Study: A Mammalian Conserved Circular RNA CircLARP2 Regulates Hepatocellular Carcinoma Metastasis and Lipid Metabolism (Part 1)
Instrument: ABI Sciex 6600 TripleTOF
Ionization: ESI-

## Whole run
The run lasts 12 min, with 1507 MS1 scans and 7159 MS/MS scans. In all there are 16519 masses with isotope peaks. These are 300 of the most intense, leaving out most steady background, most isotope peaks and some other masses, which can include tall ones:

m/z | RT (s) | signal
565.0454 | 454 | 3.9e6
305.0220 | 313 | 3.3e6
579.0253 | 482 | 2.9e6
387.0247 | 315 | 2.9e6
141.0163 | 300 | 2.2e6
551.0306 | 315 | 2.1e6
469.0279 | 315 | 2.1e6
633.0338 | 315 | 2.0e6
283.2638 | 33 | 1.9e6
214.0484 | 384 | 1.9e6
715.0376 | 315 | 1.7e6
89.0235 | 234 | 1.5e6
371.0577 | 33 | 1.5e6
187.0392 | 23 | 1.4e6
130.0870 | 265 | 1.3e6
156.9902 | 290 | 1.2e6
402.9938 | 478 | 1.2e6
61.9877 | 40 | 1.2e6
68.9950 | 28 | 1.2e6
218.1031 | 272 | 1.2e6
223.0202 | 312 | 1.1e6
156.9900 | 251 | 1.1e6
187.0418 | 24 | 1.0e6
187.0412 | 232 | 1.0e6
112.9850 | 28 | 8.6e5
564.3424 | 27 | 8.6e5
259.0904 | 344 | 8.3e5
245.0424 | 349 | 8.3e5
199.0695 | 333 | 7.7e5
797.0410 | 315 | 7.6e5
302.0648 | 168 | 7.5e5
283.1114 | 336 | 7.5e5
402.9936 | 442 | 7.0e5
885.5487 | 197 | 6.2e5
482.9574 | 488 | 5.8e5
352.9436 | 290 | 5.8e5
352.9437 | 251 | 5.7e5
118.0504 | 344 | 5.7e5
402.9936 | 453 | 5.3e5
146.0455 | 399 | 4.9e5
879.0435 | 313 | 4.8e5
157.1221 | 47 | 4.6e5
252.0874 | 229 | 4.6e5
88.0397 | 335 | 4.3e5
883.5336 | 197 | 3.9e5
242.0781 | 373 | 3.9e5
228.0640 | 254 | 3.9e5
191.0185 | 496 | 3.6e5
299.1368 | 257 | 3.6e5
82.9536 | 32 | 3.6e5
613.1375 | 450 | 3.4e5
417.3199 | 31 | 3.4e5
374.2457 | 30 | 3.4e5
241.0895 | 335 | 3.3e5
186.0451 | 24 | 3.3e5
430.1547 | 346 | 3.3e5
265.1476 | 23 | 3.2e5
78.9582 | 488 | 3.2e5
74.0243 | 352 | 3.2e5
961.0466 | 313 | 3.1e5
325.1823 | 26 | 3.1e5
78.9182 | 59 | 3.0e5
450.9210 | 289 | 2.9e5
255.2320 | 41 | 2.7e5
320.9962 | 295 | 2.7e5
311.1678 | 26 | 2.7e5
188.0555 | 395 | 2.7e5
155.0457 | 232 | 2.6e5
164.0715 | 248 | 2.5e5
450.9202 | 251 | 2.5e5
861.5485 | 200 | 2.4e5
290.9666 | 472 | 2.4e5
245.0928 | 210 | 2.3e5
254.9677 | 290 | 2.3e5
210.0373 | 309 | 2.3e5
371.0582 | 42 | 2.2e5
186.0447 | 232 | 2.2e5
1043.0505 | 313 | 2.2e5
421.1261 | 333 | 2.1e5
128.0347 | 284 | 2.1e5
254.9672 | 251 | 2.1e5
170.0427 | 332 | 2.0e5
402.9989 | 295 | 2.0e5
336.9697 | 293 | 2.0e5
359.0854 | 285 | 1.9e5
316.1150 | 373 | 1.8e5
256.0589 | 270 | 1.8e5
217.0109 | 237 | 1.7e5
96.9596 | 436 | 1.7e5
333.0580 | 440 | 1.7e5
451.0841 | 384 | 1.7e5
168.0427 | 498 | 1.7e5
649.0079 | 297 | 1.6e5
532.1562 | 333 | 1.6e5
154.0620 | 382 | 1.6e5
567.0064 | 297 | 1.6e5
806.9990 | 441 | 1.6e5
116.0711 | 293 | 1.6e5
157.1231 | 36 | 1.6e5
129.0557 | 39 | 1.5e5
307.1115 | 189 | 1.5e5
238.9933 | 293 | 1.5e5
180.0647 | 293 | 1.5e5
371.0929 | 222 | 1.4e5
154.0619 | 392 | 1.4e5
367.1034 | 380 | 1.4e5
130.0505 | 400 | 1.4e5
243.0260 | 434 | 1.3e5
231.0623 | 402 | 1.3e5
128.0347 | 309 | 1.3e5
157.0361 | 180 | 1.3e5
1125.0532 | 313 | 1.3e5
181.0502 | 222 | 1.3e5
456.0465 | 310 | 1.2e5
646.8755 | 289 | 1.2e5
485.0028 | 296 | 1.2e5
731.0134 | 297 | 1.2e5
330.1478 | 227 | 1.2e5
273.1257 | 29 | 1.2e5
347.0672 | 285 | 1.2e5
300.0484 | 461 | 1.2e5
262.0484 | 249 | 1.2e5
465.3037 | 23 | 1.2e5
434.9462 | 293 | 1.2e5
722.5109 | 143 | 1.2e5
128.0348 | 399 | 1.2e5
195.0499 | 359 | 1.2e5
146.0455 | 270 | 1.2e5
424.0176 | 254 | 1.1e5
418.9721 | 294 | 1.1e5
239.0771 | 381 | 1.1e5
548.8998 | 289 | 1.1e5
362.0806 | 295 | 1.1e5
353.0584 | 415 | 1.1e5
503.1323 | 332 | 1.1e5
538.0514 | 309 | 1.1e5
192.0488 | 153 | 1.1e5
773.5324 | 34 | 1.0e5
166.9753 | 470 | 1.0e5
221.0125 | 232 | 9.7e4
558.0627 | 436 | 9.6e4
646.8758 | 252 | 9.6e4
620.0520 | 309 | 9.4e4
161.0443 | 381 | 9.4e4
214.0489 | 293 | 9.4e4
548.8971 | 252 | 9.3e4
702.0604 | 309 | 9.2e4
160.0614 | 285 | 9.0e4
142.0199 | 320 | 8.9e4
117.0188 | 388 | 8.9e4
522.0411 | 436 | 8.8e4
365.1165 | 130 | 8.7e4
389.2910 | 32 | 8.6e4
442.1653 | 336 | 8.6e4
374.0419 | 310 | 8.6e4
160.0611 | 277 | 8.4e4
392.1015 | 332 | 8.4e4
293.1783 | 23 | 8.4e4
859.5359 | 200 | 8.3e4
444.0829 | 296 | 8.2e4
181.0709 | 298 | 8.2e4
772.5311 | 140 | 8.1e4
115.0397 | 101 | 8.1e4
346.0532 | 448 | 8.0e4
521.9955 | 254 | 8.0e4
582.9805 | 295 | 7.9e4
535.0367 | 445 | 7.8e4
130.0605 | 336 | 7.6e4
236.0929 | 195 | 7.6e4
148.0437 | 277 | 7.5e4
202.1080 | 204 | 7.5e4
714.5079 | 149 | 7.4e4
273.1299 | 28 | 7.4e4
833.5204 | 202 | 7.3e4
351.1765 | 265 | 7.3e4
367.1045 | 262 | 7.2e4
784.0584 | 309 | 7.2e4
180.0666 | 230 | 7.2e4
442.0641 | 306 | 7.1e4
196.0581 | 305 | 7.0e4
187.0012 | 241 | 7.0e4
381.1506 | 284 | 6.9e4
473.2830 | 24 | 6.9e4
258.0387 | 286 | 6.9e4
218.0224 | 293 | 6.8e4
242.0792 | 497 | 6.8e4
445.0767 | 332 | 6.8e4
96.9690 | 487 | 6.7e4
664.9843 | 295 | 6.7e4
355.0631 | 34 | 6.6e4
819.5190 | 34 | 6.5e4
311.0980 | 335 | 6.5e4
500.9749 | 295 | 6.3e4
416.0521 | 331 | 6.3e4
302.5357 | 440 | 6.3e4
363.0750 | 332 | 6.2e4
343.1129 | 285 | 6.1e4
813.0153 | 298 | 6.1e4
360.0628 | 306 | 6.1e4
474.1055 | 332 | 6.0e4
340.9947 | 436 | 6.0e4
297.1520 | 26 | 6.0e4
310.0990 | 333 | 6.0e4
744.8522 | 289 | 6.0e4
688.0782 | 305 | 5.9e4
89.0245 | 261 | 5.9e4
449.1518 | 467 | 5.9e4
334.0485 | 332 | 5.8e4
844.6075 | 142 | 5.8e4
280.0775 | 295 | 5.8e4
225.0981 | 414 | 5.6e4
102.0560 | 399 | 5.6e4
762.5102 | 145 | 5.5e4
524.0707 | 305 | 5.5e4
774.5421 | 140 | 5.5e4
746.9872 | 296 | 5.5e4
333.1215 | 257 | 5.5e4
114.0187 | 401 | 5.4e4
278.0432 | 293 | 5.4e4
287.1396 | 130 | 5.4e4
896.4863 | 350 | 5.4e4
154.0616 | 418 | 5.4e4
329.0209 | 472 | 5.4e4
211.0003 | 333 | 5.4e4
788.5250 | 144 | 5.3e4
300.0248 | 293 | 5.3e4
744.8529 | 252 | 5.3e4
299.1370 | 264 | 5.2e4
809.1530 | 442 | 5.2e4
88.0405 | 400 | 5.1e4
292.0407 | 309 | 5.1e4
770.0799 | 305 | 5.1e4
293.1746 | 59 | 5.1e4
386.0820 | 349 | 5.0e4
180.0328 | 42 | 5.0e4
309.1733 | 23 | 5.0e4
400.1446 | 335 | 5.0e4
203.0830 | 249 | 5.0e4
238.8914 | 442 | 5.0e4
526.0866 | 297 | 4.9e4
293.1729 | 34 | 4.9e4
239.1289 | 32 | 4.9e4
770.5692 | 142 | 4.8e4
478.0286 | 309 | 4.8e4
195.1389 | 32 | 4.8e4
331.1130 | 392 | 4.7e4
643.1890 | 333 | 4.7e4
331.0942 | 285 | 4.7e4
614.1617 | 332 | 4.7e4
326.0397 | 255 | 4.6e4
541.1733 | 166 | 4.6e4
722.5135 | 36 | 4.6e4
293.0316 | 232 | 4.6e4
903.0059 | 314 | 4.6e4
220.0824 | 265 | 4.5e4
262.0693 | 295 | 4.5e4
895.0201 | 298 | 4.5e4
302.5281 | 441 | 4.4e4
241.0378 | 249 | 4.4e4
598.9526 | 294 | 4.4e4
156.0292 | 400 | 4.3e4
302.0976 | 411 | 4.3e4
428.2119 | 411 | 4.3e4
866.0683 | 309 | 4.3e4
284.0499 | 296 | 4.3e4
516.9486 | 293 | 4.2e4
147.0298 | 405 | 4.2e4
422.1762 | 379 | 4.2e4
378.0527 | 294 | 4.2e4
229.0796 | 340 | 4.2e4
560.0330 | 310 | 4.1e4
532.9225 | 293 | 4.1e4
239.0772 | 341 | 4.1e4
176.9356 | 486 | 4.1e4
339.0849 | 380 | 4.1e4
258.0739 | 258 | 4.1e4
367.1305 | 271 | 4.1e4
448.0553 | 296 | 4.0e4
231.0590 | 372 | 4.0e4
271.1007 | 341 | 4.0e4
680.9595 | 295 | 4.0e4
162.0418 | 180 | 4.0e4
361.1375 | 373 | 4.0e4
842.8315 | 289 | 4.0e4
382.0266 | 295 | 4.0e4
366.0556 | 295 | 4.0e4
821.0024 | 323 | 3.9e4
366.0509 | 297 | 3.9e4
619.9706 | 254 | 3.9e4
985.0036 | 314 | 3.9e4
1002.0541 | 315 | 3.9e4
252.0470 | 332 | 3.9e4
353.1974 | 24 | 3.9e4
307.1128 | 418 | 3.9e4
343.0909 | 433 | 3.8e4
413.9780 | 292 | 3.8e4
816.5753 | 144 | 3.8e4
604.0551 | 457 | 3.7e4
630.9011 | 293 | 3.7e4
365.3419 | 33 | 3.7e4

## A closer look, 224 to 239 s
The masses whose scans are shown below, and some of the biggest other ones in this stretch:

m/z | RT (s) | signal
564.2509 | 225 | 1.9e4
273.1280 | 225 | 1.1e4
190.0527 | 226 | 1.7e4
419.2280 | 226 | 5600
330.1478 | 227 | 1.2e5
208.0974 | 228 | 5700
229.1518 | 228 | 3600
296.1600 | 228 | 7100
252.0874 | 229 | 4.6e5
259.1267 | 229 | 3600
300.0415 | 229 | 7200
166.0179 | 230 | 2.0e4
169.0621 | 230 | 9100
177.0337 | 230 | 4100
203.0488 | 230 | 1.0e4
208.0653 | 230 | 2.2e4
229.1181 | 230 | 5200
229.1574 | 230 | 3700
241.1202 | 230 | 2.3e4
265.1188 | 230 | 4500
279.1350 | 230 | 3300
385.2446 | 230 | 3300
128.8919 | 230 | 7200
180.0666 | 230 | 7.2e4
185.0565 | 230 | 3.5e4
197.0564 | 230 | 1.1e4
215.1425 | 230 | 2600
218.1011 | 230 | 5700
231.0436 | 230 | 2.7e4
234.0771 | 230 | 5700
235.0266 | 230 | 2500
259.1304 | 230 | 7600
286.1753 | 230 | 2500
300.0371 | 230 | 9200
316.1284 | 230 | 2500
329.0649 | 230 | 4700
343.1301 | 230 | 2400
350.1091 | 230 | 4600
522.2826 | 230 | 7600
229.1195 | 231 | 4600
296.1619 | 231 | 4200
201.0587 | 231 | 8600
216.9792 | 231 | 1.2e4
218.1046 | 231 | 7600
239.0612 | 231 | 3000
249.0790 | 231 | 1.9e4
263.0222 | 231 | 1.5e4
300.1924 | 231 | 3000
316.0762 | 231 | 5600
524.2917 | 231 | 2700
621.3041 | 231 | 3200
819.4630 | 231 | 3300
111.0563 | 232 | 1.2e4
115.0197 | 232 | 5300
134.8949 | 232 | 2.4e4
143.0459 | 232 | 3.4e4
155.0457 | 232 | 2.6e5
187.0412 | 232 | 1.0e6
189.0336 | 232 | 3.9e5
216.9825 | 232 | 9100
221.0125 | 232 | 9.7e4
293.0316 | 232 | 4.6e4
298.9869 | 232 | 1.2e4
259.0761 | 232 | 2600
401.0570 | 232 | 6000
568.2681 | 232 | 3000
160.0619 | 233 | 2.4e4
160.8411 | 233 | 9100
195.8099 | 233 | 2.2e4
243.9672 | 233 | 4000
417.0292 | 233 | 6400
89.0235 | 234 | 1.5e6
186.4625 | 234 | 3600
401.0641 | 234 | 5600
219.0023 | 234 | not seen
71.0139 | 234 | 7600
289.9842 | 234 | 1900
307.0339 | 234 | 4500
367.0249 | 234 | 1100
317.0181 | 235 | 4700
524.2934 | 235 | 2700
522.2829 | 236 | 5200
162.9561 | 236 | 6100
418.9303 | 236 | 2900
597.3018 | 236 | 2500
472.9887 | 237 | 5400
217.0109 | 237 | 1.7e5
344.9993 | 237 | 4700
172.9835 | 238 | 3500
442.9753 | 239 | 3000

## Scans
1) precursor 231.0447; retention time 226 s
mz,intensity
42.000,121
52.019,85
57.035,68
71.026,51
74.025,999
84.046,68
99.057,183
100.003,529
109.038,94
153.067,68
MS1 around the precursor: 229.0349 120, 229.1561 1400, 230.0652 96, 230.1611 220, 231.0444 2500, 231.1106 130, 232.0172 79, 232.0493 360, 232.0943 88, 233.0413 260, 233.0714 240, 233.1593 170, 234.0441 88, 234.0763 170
Ion C8H11N2O4S-, likely [M-H]- of C8H12N2O4S; structure open. Confidence 0.94. Class: Carboxylic acids and derivatives.
Peaks: 42.000 CNO- (C7H11NO3S lost) | 52.019 C3H2N- (C5H9NO4S lost) | 57.035 C3H5O- (C5H6N2O3S lost) | 71.026 C2H3N2O- (C6H8O3S lost) | 74.025 C2H4NO2- (C6H7NO2S lost) | 84.046 C4H6NO- (C4H5NO3S lost) | 99.057 C4H7N2O- (C4H4O3S lost) | 100.003 C3H2NO3- (C5H9NOS lost) | 153.067 C7H9N2O2- (CH2O2S lost)

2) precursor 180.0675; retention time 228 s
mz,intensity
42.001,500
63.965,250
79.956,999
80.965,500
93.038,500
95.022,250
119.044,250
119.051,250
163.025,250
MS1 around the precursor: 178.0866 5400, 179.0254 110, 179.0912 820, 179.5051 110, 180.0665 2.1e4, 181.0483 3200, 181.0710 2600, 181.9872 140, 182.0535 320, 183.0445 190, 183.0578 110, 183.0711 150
Ion formula C9H10NO3-; adduct and structure open. This scan alone may not settle the call. Much of the strong signal is not assigned to this ion.

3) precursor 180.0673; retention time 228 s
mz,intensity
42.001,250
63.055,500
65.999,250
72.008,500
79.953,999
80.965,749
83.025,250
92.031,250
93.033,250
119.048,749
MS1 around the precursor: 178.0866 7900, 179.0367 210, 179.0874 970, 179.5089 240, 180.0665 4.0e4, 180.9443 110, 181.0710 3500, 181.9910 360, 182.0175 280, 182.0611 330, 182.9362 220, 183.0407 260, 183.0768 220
Ion formula C9H10NO3-; adduct and structure open. Much of the strong signal is not assigned to this ion.

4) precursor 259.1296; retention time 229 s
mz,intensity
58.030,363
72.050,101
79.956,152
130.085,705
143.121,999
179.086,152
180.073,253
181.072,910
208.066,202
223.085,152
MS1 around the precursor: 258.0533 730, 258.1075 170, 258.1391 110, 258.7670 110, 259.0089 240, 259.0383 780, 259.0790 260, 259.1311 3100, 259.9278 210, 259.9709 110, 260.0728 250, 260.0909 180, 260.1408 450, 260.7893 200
Ion C11H19N2O5-, likely [M-H]- of C11H20N2O5; structure open. Much of the strong signal is not assigned to this ion.

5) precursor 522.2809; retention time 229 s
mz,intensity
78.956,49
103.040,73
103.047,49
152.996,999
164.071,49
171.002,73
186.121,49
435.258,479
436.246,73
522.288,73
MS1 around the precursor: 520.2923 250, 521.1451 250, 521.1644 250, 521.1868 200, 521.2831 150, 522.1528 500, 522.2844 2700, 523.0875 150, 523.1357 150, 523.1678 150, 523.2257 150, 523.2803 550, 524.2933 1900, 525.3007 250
Lipid LPS 18:1 (C24H46NO9P, [M-H]-); chains and positions are not fixed. Confidence 0.91.
Peaks: 103.040 C4H7O3- | 152.996 C3H6O5P- | 164.071 C9H10NO2- | 436.246 C20H39NO7P- (C4H6O2 lost)

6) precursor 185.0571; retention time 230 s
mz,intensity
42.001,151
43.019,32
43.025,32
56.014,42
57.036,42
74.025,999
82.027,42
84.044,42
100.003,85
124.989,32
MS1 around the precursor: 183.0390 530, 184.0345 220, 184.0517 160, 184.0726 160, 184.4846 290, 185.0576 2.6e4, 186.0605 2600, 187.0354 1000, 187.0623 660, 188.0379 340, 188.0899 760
Ion formula C7H9N2O4-; adduct and structure open. Confidence 0.98. Class: Carboxylic acids and derivatives.
Peaks: 56.014 C2H2NO- (C5H7NO3 lost) | 57.036 C3H5O- (C4H4N2O3 lost) | 74.025 C2H4NO2- (C5H5NO2 lost) | 84.044 C4H6NO- (C3H3NO3 lost) | 100.003 C3H2NO3- (C4H7NO lost)

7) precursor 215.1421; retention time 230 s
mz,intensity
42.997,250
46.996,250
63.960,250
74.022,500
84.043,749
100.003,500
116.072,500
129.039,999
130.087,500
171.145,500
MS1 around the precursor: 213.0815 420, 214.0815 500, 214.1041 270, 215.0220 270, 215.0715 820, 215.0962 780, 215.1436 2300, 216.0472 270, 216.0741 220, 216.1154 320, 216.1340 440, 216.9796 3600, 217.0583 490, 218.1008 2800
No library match. No confident formula. Small ions: 116.072 C5H10NO2-.

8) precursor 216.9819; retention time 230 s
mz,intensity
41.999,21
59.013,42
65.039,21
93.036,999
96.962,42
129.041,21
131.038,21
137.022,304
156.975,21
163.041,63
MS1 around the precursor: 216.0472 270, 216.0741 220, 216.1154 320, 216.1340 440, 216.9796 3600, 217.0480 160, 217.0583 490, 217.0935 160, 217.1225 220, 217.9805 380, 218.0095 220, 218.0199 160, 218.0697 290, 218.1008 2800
Ion formula probably C7H5O6S-. Confidence 0.80. Class: Organic sulfuric acids and derivatives.
Peaks: 93.036 C6H5O- (CO5S lost)
Structure candidates for C7H6O6S [M-H]-, most likely first: 4-Hydroxybenzoic acid sulfate, O=C(O)c1ccc(OS(=O)(=O)O)cc1 11% | 3-Hydroxybenzoic acid sulfate, O=C(O)c1cccc(OS(=O)(=O)O)c1 10% | not listed 79%

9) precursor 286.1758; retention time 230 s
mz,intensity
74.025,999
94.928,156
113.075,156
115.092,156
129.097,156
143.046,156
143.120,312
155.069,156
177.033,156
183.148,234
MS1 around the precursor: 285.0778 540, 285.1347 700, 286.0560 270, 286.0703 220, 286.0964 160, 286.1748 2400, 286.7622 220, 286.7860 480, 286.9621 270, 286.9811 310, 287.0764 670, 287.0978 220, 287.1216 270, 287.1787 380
Ion formula probably C13H24N3O4-. The call may need more than this one scan. Confidence 0.58.
Peaks: 74.025 C2H4NO2- | 143.046 C5H7N2O3- (C8H17NO lost) | 143.120 C7H15N2O- (C6H9NO3 lost) | 183.148 C10H19N2O- (C3H5NO3 lost)
Structure candidates for C13H25N3O4 [M-H]-, most likely first: Val-Val-Ala, CC(NC(=O)C(NC(=O)C(N)C(C)C)C(C)C)C(=O)O 25% | not listed 75%

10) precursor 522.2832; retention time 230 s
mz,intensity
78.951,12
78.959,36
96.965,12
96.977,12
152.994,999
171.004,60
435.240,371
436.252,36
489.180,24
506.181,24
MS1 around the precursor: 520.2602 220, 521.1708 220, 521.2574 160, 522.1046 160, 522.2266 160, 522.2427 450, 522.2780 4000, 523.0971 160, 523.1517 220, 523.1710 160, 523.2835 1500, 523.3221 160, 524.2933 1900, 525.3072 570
Level 3: C24H46NO9P | [M-H]- | LPS 18:1 or isomer. Double-bond position and branching are not determined. Compound class: lysophosphatidylserine.
Peaks: 78.959 O3P- | 152.994 C3H6O5P-

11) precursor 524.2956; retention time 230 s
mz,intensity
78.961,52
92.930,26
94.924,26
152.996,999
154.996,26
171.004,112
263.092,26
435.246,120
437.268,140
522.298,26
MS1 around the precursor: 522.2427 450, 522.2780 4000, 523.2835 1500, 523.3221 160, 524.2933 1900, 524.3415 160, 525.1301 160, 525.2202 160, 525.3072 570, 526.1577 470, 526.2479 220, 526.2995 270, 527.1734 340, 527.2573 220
Probably LPS 18:0, C24H48NO9P, as [M-H]-. Confidence 0.83.
Peaks: 152.996 C3H6O5P-

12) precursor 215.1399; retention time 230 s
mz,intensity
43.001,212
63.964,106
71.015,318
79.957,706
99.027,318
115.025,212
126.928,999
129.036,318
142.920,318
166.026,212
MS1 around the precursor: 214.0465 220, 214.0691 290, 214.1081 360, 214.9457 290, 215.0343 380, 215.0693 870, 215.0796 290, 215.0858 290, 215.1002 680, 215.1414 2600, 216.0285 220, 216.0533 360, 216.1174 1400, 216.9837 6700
Ion formula probably C10H19N2O3-. This scan alone may not settle the call. Much of the strong signal is not assigned to this ion. The spectrum may be mixed.

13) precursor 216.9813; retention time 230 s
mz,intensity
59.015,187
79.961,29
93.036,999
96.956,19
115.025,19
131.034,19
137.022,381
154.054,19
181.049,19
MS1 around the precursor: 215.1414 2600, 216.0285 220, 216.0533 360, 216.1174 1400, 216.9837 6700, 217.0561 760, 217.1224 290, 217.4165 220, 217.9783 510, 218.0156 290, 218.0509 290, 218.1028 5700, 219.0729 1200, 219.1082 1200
Ion formula probably C7H5O6S-. Confidence 0.80.
Peaks: 93.036 C6H5O- (CO5S lost)
Structure candidates for C7H6O6S [M-H]-, most likely first: 4-Hydroxybenzoic acid sulfate, O=C(O)c1ccc(OS(=O)(=O)O)cc1 11% | 3-Hydroxybenzoic acid sulfate, O=C(O)c1cccc(OS(=O)(=O)O)c1 10% | not listed 79%

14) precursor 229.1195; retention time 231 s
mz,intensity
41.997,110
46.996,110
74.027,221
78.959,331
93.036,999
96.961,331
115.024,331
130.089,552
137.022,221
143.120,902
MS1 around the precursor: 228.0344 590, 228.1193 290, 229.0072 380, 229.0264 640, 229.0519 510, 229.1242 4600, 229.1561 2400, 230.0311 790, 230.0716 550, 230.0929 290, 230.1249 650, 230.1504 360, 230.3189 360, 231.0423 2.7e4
Ion C10H17N2O4-, likely [M-H]- of C10H18N2O4; structure open.

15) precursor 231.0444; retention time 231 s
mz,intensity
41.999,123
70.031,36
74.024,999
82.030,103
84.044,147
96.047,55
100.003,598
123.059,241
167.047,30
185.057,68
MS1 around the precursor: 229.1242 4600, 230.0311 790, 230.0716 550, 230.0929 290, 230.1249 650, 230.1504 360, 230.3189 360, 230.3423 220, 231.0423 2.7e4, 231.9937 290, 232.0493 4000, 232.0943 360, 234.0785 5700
Ion C8H11N2O4S-, likely [M-H]- of C8H12N2O4S; structure open. Confidence 0.96. Class: Carboxylic acids and derivatives.
Peaks: 41.999 CNO- (C7H11NO3S lost) | 74.024 C2H4NO2- (C6H7NO2S lost) | 82.030 C4H4NO- (C4H7NO3S lost) | 84.044 C4H6NO- (C4H5NO3S lost) | 100.003 C3H2NO3- (C5H9NOS lost) | 185.057 C7H9N2O4- (CH2S lost)

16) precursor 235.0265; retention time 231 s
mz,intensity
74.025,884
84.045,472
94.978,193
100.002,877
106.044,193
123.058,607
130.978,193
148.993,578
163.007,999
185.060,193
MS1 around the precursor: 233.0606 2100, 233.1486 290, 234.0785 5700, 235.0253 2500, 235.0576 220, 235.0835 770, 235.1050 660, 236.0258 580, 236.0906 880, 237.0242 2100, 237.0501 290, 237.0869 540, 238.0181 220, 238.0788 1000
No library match. No confident formula. Small ions: 74.025 C2H4NO2-. Often a marker: 74.025 (glycinate); isomers are possible.

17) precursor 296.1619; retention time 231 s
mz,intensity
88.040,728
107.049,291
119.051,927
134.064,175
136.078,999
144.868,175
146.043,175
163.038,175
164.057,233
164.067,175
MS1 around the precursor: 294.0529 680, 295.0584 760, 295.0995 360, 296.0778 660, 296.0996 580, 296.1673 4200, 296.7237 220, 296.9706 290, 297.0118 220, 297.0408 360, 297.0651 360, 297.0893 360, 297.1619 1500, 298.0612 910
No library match. No confident formula. Small ions: 88.040 C3H6NO2-.

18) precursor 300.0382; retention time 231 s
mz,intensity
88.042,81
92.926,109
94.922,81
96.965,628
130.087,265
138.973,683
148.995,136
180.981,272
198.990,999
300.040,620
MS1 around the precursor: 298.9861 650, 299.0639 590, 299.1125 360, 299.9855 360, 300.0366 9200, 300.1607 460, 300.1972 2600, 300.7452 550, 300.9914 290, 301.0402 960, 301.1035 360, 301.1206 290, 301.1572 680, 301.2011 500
Ion C8H14NO9S-, likely [M-H]- of C8H15NO9S; structure open. Confidence 0.86. Class: Organooxygen compounds.
Peaks: 130.087 C6H12NO2- (C2H2O7S lost) | 180.981 C4H5O6S- (C4H9NO3 lost) | 198.990 C4H7O7S- (C4H7NO2 lost) | 300.040 C8H14NO9S- (precursor)
Structure candidates for C8H15NO9S [M-H]-, most likely first: N-Acetylglucosamine 6-sulfate, CC(=O)NC1C(O)OC(COS(=O)(=O)O)C(O)C1O 47% | CC(=O)NC1C(O)OC(CO)C(OS(=O)(=O)O)C1O 8% | N-Acetylgalactosamine 6-sulfate, CC(=O)NC(C=O)C(O)C(O)C(O)COS(=O)(=O)O 7% | not listed 38%

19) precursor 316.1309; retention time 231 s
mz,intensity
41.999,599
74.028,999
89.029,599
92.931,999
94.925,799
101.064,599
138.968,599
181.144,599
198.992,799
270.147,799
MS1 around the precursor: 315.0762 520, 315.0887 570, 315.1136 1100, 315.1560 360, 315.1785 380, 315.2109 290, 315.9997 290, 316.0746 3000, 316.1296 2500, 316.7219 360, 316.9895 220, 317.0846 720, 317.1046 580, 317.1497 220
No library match. No confident formula. The spectrum may be mixed.

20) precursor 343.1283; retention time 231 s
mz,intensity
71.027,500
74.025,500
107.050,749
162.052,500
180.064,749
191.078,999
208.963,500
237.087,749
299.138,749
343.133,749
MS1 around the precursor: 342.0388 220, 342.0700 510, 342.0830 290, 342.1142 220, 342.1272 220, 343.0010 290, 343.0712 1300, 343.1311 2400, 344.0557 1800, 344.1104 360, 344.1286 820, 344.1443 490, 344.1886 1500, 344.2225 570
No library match. No confident formula. Neutral losses: CO2 to 299.138. Small ions: 74.025 C2H4NO2-. Often a marker: 74.025 (glycinate); isomers are possible.

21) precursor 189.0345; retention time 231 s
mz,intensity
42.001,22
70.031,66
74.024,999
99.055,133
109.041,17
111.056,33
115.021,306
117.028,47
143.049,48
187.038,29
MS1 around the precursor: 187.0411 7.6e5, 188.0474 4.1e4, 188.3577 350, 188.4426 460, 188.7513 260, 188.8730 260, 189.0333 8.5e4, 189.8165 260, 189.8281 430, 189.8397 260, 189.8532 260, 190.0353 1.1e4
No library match. Candidate ion formulas, none certain: C6H9N2O3S- 0.71. If right, neutral C6H10N2O3S, [M-H]-. If C6H9N2O3S-: peaks explained: 115.021 C5H7OS-, 99.055 C4H7N2O-, 74.024 C2H4NO2-, 70.031 C3H4NO-.

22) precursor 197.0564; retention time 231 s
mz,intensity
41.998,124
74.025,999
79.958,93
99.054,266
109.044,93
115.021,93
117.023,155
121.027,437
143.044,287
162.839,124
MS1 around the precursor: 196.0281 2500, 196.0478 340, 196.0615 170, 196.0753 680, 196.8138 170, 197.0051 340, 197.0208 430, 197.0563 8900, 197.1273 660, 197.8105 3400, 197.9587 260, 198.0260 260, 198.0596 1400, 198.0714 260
Ion formula C8H9N2O4-; adduct and structure open. This scan alone may not settle the call.

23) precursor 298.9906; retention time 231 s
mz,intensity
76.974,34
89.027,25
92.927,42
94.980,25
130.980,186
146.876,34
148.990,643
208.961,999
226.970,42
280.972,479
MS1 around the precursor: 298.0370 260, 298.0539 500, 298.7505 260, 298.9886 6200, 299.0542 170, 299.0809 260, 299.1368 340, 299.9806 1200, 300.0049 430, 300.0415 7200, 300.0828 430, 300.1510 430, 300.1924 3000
Reads as inorganic or metal-containing ion. Confidence 0.80.

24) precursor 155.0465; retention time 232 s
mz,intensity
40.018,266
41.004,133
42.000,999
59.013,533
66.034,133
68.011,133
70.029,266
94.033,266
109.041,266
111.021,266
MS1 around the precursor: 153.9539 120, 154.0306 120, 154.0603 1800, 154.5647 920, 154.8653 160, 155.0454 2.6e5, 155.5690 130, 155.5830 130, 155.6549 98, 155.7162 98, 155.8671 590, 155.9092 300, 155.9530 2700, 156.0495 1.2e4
Ion formula probably C6H7N2O3-. Confidence 0.87.
Peaks: 40.018 C2H2N- (C4H5NO3 lost) | 41.004 C2HO- (C4H6N2O2 lost) | 42.000 CNO- (C5H7NO2 lost) | 59.013 C2H3O2- (C4H4N2O lost) | 66.034 C4H4N- (C2H3NO3 lost) | 70.029 C3H4NO- (C3H3NO2 lost) | 109.041 C5H5N2O- (CH2O2 lost) | 111.021 C4H3N2O2- (C2H4O lost)

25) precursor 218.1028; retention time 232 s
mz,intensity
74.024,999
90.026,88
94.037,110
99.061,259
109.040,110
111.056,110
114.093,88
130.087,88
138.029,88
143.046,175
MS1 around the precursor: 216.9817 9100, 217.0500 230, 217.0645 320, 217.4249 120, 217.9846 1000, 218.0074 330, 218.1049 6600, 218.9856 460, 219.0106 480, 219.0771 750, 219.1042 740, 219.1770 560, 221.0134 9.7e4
Ion formula probably C9H16NO5-. Confidence 0.59. Class: Carboxylic acids and derivatives.
Peaks: 74.024 C2H4NO2- (C7H12O3 lost) | 114.093 C6H12NO- (C3H4O4 lost) | 130.087 C6H12NO2- (C3H4O3 lost)

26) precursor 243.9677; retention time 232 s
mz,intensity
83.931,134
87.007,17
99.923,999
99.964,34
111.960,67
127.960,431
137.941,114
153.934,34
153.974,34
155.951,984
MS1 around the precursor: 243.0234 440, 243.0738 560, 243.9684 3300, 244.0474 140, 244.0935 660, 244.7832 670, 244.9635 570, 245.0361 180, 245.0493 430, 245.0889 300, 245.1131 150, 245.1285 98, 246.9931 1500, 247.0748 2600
Reads as inorganic or metal-containing ion. Confidence 0.80.

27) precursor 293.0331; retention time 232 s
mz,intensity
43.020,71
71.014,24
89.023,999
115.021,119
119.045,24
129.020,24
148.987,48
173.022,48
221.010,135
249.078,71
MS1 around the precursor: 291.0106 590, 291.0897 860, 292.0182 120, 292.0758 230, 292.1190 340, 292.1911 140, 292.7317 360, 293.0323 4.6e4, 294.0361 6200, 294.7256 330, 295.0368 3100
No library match. No confident formula. Small ions: 89.023 C3H5O3-, 43.020 C2H3O-. Often a marker: 89.023 (lactate); isomers are possible.

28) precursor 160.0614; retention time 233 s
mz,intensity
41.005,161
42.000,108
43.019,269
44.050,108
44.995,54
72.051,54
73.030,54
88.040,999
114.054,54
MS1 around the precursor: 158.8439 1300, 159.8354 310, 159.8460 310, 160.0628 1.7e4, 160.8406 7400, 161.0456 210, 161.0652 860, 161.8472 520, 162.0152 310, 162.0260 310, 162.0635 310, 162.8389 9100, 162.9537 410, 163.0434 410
Ion formula C6H10NO4-; adduct and structure open. Confidence 1.00. Class: Carboxylic acids and derivatives.
Peaks: 42.000 CNO- (C5H10O3 lost) | 43.019 C2H3O- (C4H7NO3 lost) | 44.050 C2H6N- (C4H4O4 lost) | 73.030 C3H5O2- (C3H5NO2 lost) | 88.040 C3H6NO2- (C3H4O2 lost)

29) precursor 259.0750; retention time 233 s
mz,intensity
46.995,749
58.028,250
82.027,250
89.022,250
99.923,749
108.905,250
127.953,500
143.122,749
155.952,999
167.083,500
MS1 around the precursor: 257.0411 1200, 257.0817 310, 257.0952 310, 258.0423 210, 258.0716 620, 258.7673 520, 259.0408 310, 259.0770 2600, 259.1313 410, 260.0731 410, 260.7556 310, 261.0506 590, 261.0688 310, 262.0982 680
[M-H]- of C10H16N2O4S; a weak lead is PyroGlu-Met, CSCCC(NC(=O)C1CCC(=O)N1)C(=O)O or something close to it. Much of the strong signal is not assigned to this ion.

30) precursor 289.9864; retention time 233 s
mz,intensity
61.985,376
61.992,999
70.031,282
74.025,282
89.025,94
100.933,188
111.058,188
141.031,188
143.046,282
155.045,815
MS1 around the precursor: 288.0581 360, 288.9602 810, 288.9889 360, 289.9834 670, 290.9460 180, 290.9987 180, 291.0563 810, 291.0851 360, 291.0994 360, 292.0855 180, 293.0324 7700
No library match. No confident formula. Small ions: 74.025 C2H4NO2-, 70.031 C3H4NO-. Often a marker: 74.025 (glycinate); isomers are possible.

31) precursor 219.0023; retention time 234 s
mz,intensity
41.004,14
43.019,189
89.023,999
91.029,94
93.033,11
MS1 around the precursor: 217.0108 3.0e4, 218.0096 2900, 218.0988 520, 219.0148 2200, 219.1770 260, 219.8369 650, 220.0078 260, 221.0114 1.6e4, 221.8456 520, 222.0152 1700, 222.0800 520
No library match. No confident formula.

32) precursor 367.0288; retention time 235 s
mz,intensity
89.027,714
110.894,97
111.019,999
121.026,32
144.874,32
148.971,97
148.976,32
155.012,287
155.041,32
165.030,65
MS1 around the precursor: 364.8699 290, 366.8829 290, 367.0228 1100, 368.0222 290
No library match. Candidate ion formulas, none certain: C9H12N4O10P- 0.35.

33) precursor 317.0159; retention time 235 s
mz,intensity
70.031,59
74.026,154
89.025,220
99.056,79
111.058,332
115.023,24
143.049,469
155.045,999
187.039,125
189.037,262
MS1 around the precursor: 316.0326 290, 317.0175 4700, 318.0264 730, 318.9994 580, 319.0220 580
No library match. Candidate ion formulas, none certain: C12H8ClF2N2O4- 0.35. Small ions: 74.026 C2H4NO2-, 70.031 C3H4NO-. Often a marker: 74.026 (glycinate); isomers are possible.

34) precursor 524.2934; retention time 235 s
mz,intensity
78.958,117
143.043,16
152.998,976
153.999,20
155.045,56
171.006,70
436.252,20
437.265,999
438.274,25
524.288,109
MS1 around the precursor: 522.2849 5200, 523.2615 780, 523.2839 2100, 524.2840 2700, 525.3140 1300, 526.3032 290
Probably LPS 18:0, C24H48NO9P, as [M-H]-. Confidence 0.85.
Peaks: 78.958 O3P- | 171.006 C3H8O6P- | 437.265 C21H42O7P- (C3H5NO2 lost)

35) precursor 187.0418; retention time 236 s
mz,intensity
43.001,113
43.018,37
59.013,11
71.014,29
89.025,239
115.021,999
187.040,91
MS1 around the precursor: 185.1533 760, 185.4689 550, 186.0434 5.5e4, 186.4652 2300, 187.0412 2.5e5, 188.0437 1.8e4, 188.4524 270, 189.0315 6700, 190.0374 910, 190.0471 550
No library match. Candidate ion formulas, none certain: C8H11O3S- 0.87. If right, neutral C8H12O3S, [M-H]-. If C8H11O3S-: fragment formulas: 115.021 C5H7OS-, 89.025 C3H5O3-.

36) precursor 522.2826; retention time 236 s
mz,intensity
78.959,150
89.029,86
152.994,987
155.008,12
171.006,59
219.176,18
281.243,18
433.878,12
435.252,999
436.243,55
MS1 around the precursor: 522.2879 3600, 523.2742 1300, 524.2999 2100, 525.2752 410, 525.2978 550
Lipid LPS 18:1 (C24H46NO9P, [M-H]-); chains and positions are not fixed. Confidence 0.91.
Peaks: 78.959 O3P- | 152.994 C3H6O5P- | 171.006 C3H8O6P- | 435.252 C21H40O7P- (C3H5NO2 lost) | 436.243 C20H39NO7P- (C4H6O2 lost)

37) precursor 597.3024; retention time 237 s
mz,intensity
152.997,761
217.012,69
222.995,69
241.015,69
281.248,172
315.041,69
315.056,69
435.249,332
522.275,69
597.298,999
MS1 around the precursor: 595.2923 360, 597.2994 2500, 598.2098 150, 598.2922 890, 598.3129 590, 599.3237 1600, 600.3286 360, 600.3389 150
Ion formula C27H50O12P-; adduct and structure open.

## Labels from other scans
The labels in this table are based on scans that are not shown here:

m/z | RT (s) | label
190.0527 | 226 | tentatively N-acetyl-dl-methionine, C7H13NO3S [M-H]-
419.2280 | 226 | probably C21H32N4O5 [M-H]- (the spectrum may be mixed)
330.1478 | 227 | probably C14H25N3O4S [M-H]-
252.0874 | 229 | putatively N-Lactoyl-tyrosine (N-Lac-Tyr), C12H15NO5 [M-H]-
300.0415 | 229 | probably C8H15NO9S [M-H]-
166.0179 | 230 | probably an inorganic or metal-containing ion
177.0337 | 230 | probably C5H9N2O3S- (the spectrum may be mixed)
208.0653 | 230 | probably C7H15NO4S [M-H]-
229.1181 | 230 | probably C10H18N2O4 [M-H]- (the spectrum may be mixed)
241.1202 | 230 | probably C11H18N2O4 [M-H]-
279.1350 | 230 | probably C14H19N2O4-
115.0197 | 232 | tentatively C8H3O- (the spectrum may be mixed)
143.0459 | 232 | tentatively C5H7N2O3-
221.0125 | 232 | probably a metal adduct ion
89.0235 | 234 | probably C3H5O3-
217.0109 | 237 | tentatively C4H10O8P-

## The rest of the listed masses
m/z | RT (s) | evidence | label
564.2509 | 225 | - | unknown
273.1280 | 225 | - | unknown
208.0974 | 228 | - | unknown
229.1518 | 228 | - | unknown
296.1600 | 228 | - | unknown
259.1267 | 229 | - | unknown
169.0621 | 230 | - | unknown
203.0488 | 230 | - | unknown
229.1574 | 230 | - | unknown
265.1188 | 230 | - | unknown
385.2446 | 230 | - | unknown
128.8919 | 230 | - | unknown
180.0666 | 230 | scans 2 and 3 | probably C9H10NO3- (the spectrum may be mixed)
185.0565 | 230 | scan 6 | C7H9N2O4-
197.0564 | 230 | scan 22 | probably C8H9N2O4-
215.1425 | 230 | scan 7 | unknown
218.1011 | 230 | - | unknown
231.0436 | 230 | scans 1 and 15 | probably C8H12N2O4S [M-H]-
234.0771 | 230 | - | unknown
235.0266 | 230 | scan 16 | unknown
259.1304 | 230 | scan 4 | probably C11H20N2O5 [M-H]- (the spectrum may be mixed)
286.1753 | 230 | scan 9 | tentatively C13H24N3O4-
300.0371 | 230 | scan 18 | probably C8H15NO9S [M-H]-
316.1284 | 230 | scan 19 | unknown
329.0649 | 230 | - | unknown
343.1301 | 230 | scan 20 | unknown
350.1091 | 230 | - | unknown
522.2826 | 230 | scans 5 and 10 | LPS 18:1, C24H46NO9P [M-H]-
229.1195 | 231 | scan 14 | probably C10H18N2O4 [M-H]-
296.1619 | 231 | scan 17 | unknown
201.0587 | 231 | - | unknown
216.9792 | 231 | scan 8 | tentatively C7H5O6S-
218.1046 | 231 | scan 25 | tentatively C9H16NO5-
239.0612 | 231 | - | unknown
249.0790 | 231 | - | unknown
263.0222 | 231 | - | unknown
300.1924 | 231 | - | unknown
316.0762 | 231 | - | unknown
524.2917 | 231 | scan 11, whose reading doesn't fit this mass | unknown
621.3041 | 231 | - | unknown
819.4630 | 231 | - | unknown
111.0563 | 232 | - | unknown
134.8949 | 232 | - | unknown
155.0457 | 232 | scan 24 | tentatively C6H7N2O3-
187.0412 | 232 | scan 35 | unknown
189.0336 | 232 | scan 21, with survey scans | probably an isotope peak of 187.0412
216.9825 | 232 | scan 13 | tentatively C7H5O6S-
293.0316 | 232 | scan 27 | unknown
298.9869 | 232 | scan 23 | probably an inorganic or metal-containing ion
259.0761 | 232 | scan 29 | tentatively PyroGlu-Met or an isomer, C10H16N2O4S [M-H]- (the spectrum may be mixed)
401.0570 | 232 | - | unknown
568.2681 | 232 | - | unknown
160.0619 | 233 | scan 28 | C6H10NO4-
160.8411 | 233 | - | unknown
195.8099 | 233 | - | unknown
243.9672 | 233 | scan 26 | probably an inorganic or metal-containing ion
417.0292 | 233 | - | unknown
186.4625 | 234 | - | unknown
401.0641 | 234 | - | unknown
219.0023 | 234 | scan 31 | unknown
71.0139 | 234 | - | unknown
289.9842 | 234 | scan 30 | unknown
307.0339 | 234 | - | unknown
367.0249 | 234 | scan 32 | unknown
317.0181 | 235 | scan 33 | unknown
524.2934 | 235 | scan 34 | likely LPS 18:0, C24H48NO9P [M-H]-
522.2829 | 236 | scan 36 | LPS 18:1, C24H46NO9P [M-H]-
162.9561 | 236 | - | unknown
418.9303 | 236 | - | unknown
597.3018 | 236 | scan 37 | probably C27H50O12P-
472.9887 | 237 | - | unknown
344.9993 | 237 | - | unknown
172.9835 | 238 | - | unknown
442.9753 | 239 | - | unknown